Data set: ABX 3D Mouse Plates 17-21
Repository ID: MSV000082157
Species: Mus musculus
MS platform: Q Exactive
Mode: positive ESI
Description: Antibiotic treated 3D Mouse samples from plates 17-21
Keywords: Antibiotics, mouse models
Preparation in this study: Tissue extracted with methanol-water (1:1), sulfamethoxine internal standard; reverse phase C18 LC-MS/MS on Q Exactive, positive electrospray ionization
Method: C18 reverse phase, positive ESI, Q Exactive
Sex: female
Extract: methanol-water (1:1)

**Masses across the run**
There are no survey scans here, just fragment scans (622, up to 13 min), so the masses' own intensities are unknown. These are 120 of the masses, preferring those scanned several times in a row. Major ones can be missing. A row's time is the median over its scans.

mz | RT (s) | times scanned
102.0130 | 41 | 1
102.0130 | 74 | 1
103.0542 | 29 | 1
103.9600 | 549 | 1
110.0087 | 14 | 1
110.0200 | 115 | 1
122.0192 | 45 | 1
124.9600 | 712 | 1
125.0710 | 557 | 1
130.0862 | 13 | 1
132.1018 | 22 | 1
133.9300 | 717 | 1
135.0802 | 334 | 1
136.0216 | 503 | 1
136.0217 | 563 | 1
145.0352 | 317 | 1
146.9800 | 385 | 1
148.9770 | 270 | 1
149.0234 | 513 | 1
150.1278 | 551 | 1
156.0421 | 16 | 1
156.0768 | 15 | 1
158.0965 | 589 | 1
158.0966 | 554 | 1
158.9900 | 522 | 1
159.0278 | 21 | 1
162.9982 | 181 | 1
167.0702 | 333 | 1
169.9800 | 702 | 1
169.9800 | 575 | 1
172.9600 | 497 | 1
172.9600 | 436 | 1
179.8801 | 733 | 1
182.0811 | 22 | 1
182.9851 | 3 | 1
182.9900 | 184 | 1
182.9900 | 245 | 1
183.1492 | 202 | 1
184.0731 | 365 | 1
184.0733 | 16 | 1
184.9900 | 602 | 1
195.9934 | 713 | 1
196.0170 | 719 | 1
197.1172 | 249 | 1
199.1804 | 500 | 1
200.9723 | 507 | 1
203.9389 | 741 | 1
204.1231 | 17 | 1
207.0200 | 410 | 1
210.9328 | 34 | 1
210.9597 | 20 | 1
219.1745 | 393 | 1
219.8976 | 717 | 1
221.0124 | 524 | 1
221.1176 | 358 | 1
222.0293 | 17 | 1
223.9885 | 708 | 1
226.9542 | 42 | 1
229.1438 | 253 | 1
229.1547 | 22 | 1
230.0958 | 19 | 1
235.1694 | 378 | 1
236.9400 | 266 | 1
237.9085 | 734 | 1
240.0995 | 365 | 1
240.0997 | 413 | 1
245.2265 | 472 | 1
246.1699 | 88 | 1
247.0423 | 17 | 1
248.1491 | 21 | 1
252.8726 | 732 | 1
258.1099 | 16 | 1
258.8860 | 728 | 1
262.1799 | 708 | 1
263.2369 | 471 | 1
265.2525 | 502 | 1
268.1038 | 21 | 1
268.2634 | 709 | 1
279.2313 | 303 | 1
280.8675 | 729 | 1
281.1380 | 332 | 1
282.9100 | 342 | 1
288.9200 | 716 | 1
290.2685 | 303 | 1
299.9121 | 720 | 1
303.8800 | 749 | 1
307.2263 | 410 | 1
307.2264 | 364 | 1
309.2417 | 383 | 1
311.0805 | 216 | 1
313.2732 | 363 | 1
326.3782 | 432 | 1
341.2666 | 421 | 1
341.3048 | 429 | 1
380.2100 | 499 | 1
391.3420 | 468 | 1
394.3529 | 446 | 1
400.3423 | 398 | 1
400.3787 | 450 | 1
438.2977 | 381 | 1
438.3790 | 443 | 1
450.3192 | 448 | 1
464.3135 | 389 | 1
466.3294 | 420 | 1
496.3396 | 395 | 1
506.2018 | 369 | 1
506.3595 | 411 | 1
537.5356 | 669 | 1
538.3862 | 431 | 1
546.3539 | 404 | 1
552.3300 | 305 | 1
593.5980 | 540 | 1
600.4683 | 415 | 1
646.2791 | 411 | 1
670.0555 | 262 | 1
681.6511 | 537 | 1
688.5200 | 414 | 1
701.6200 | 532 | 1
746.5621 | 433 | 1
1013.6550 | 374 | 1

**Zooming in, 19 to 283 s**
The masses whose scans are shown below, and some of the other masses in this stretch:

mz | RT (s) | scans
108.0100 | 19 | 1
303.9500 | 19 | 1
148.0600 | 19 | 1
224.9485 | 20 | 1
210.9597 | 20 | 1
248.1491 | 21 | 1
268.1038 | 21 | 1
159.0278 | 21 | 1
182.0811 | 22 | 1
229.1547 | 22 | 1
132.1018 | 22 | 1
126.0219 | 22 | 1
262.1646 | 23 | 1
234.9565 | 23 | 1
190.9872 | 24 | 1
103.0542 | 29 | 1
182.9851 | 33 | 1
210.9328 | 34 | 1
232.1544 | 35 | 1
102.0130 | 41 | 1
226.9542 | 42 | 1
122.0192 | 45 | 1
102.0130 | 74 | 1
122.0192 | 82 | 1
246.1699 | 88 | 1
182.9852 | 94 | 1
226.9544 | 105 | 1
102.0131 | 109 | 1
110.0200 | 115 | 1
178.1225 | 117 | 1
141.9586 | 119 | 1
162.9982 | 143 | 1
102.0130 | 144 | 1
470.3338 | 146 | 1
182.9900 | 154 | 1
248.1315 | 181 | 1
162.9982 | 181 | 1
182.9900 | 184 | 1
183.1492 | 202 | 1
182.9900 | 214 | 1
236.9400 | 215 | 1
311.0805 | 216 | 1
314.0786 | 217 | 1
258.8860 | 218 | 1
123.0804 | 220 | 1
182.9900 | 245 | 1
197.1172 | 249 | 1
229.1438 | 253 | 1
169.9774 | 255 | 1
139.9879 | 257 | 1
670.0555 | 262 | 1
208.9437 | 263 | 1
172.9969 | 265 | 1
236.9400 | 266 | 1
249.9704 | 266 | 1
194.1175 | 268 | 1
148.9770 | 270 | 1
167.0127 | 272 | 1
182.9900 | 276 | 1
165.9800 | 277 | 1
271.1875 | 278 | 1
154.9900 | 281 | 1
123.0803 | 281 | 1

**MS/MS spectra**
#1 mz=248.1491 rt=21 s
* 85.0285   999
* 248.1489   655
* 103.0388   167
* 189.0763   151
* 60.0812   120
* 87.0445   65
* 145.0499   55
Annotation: [M+H]+ of CAR 4:0;O, C11H21NO5; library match, given at the level the spectrum supports.
Peak formulas, by exact mass: 60.0812 C3H10N+; 85.0285 C4H5O2+; 103.0388 C4H7O3+; 189.0763 C8H13O5+ (C3H9N lost); 248.1489 C11H22NO5+ (precursor)

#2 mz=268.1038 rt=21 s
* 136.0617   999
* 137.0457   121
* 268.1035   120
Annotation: C10H13N5O4, seen as [M+H]+; assigned to Adenosine, Nc1ncnc2c1ncn2C1OC(CO)C(O)C1O. Confidence 0.92.
Peak formulas, by exact mass: 136.0617 C5H6N5+ protonated adenine; 137.0457 C5H5N4O+; 268.1035 C10H14N5O4+ (precursor)
Ranked candidates for C10H13N5O4 [M+H]+: Adenosine, Nc1ncnc2c1ncn2C1OC(CO)C(O)C1O 92%; something else 8%

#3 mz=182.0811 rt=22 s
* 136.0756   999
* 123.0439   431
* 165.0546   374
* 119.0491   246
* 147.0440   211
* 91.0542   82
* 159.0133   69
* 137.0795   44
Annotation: Putatively Tyrosine (C9H11NO3, [M+H]+): OC(=O)C(N)Cc1ccc(O)cc1.
Peak formulas, by exact mass: 91.0542 C7H7+ (C2H5NO3 lost); 119.0491 C8H7O+ (CH5NO2 lost); 123.0439 C7H7O2+ (C2H5NO lost); 136.0756 C8H10NO+ (CH2O2 lost); 147.0440 C9H7O2+ (H2O + NH3 lost); 165.0546 C9H9O3+ (NH3 lost)

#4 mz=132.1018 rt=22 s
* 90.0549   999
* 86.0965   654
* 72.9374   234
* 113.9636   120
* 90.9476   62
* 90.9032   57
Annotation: C6H14NO2+; most likely C6H13NO2 as [M+H]+. No structure assigned. Confidence 0.99.
Peak formulas, by exact mass: 86.0965 C5H12N+ (CH2O2 lost); 90.0549 C3H8NO2+ (C3H6 lost)
Ranked candidates for C6H13NO2 [M+H]+: 2-(propan-2-ylamino)propanoic acid, CC(C)NC(C)C(=O)O 26%; Leucine, CC(C)CC(N)C(=O)O 7%; something else 67%

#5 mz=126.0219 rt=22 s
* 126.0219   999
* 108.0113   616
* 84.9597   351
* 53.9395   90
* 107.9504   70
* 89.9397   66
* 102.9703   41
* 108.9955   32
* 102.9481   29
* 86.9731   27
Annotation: C2H7NO3S, seen as [M+H]+; assigned to Taurine, NCCS(=O)(=O)O. Confidence 0.92.
Peak formulas, by exact mass: 108.0113 C2H6NO2S+ (H2O lost); 108.9955 C2H5O3S+ (NH3 lost); 126.0219 C2H8NO3S+ (precursor)
Ranked candidates for C2H7NO3S [M+H]+: Taurine, NCCS(=O)(=O)O 92%; something else 8%

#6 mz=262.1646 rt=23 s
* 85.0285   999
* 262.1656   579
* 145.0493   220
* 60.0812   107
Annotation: Level 3: CAR 5:0;O | C12H23NO5 | [M+H]+. The places of the oxygens and of any double bond are not determined.
Peak formulas, by exact mass: 60.0812 C3H10N+; 85.0285 C4H5O2+; 145.0493 C6H9O4+; 262.1656 C12H24NO5+ (precursor)

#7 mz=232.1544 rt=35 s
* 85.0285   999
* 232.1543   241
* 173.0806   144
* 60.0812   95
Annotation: The ion is C11H22NO4+. Confidence 1.00.
Peak formulas, by exact mass: 60.0812 C3H10N+; 85.0285 C4H5O2+; 173.0806 C8H13O4+ (C3H9N lost); 232.1543 C11H22NO4+ (precursor)

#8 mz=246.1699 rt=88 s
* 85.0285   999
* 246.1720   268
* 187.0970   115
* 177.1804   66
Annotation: The ion is C12H24NO4+. Confidence 0.97.
Peak formulas, by exact mass: 85.0285 C4H5O2+; 187.0970 C9H15O4+ (C3H9N lost); 246.1720 C12H24NO4+ (precursor)

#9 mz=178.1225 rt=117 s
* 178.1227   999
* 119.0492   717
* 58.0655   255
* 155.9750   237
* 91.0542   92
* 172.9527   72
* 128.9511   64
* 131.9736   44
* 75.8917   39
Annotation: The ion is C11H16NO+. Confidence 1.00.
Peak formulas, by exact mass: 58.0655 C3H8N+; 91.0542 C7H7+ (C4H9NO lost); 119.0492 C8H7O+ (C3H9N lost); 178.1227 C11H16NO+ (precursor)
Ranked candidates for C11H16NO [M]+: (3-formylphenyl)methyl-trimethylazanium, C[N+](C)(C)Cc1cccc(C=O)c1 18%; (2-formylphenyl)methyl-trimethylazanium, C[N+](C)(C)Cc1ccccc1C=O 18%; trimethyl(phenacyl)azanium, C[N+](C)(C)CC(=O)c1ccccc1 16%; (4-formylphenyl)methyl-trimethylazanium, C[N+](C)(C)Cc1ccc(C=O)cc1 4%; something else 44%

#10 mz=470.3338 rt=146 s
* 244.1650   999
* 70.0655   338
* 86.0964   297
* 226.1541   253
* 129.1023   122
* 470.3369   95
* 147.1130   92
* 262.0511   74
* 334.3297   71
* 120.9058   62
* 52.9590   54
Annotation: C23H44N5O5+; most likely C23H43N5O5 as [M+H]+. No structure assigned. Confidence 0.95. Likely class: Polypeptides.
Peak formulas, by exact mass: 70.0655 C4H8N+; 86.0964 C5H12N+; 129.1023 C6H13N2O+; 147.1130 C6H15N2O2+; 226.1541 C11H20N3O2+; 244.1650 C11H22N3O3+; 470.3369 C23H44N5O5+ (precursor)

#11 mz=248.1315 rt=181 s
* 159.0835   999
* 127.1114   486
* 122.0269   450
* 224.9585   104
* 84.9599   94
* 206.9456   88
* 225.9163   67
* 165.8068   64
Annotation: C11H22NO3S+; most likely C11H21NO3S as [M+H]+. No structure assigned. Confidence 0.97.
Peak formulas, by exact mass: 122.0269 C3H8NO2S+; 127.1114 C8H15O+; 159.0835 C8H15OS+ (C3H7NO2 lost)
Ranked candidates for C11H21NO3S [M+H]+: CCCCCC(=O)CCSCC(N)C(=O)O (in silico) 10%; something else 90%

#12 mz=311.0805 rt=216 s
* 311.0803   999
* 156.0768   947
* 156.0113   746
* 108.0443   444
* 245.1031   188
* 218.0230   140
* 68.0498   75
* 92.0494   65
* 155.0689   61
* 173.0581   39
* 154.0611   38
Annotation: Putatively Sulfadimethoxine (C12H14N4O4S, [M+H]+): COc1cc(NS(=O)(=O)c2ccc(N)cc2)nc(OC)n1 Could also be Sulfadoxine (COc1ncnc(NS(=O)(=O)c2ccc(N)cc2)c1OC).
Peak formulas, by exact mass: 92.0494 C6H6N+; 108.0443 C6H6NO+; 154.0611 C6H8N3O2+; 156.0113 C6H6NO2S+; 156.0768 C6H10N3O2+; 218.0230 C6H8N3O4S+ (C6H7N lost); 245.1031 C12H13N4O2+ (H2O2S lost); 311.0803 C12H15N4O4S+ (precursor)

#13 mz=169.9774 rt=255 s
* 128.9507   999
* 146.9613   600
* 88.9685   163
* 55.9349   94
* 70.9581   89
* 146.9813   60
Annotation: Reads as inorganic or metal-containing ion. Confidence 0.80.

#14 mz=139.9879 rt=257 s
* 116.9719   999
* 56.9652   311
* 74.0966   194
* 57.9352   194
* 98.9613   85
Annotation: Reads as inorganic or metal-containing ion. Confidence 0.80.

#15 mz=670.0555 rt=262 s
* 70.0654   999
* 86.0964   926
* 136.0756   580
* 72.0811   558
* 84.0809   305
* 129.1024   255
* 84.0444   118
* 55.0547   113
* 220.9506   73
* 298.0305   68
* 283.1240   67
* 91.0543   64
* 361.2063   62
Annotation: No confident match or formula.

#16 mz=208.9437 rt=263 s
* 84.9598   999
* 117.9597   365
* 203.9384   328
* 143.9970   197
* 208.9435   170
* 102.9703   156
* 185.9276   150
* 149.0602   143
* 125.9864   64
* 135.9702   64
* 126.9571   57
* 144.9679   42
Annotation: Reads as inorganic or metal-containing ion. Confidence 0.80.

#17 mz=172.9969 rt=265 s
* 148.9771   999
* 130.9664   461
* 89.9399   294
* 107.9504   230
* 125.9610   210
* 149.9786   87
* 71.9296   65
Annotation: Reads as inorganic or metal-containing ion. Confidence 0.80.

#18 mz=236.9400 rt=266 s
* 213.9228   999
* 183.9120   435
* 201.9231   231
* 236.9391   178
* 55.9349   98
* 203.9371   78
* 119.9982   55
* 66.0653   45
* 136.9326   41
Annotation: Reads as inorganic or metal-containing ion. Confidence 0.80.

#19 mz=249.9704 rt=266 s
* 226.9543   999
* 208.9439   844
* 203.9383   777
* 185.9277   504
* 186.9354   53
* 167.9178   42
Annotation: Reads as inorganic or metal-containing ion. Confidence 0.80.

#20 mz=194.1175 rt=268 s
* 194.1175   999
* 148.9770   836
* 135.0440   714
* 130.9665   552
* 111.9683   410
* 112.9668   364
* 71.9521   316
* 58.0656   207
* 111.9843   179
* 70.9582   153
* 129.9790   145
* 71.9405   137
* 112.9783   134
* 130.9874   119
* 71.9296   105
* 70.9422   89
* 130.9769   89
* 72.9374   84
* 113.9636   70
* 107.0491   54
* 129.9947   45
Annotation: The ion is C11H16NO2+. Much of the strong signal is not assigned to this ion.

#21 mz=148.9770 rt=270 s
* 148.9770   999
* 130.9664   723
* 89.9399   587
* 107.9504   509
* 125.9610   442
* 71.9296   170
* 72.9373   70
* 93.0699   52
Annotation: Reads as inorganic or metal-containing ion. Confidence 0.80.

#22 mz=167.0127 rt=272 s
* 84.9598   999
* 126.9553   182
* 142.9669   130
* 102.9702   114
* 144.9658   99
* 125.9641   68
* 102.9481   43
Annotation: Reads as inorganic or metal-containing ion. Confidence 0.80.

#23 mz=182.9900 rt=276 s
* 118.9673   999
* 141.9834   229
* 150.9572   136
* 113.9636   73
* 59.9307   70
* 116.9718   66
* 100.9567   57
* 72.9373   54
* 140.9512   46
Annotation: Reads as inorganic or metal-containing ion. Confidence 0.80.

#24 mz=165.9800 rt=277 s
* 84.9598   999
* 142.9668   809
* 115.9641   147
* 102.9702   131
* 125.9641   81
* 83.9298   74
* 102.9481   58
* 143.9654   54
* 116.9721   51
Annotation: Reads as inorganic or metal-containing ion. Confidence 0.80.

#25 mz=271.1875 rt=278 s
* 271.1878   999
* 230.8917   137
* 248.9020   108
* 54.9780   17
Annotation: Reads as inorganic or metal-containing ion. A better scan would help confirm this. Confidence 0.78.

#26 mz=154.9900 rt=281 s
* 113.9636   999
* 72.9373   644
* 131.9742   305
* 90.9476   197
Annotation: Reads as inorganic or metal-containing ion. Confidence 0.80.

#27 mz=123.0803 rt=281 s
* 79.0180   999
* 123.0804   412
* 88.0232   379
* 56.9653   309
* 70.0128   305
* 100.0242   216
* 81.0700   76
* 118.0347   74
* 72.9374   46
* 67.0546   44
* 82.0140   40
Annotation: C8H11O+; most likely C8H10O as [M+H]+. No structure assigned.

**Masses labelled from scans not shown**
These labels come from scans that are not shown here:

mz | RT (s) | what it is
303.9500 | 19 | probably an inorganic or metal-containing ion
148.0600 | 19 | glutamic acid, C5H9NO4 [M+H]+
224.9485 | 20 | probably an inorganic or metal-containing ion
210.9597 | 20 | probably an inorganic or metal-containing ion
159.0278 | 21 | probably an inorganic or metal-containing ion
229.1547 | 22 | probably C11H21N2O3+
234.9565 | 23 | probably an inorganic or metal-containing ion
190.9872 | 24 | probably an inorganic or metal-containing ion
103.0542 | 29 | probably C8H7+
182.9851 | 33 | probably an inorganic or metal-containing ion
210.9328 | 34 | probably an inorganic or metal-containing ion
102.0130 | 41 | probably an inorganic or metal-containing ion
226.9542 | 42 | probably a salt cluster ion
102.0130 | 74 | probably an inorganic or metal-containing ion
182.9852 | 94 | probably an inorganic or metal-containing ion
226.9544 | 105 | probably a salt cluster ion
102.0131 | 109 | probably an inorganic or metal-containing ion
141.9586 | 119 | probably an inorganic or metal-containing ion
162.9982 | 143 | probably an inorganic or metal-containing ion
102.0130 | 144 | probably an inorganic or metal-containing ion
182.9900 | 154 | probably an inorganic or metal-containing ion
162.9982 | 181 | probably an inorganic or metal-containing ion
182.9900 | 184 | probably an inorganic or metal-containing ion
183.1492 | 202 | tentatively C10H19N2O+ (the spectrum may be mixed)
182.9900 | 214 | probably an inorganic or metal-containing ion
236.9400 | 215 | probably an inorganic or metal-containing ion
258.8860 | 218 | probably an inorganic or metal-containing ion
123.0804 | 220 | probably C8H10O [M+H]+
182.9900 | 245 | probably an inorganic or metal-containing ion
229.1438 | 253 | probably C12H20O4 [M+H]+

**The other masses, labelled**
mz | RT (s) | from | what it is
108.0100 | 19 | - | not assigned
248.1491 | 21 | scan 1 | putatively CAR 4:0;O, C11H21NO5 [M+H]+
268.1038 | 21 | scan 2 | Adenosine, C10H13N5O4 [M+H]+
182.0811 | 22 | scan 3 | putatively Tyrosine, C9H11NO3 [M+H]+
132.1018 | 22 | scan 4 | probably C6H13NO2 [M+H]+
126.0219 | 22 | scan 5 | Taurine, C2H7NO3S [M+H]+
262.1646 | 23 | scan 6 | CAR 5:0;O, C12H23NO5 [M+H]+
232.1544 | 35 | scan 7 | C11H22NO4+
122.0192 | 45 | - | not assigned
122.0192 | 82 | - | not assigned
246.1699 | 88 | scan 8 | C12H24NO4+
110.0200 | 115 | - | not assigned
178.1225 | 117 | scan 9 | C11H16NO+
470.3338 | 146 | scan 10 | probably C23H43N5O5 [M+H]+
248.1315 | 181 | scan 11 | probably C11H21NO3S [M+H]+
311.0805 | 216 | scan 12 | putatively Sulfadimethoxine or an isomer, C12H14N4O4S [M+H]+, often an added standard
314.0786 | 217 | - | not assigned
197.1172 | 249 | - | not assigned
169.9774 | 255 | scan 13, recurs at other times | probably an inorganic or metal-containing ion (perhaps background, or a peak's tail)
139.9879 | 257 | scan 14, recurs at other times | probably an inorganic or metal-containing ion (perhaps background, or a peak's tail)
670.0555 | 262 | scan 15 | not assigned
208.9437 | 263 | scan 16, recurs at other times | probably an inorganic or metal-containing ion (perhaps background, or a peak's tail)
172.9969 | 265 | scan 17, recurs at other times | probably an inorganic or metal-containing ion (perhaps background, or a peak's tail)
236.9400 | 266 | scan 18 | probably an inorganic or metal-containing ion
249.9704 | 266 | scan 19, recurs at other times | probably an inorganic or metal-containing ion (perhaps background, or a peak's tail)
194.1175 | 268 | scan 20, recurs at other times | probably C11H16NO2+ (the spectrum may be mixed) (perhaps background, or a peak's tail)
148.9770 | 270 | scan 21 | probably an inorganic or metal-containing ion
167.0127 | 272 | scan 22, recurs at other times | probably an inorganic or metal-containing ion (perhaps background, or a peak's tail)
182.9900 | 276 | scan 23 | probably an inorganic or metal-containing ion
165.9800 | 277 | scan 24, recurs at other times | probably an inorganic or metal-containing ion (perhaps background, or a peak's tail)
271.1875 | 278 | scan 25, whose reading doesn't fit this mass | not assigned
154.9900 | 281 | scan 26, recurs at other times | probably an inorganic or metal-containing ion (perhaps background, or a peak's tail)
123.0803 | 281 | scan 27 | probably C8H10O [M+H]+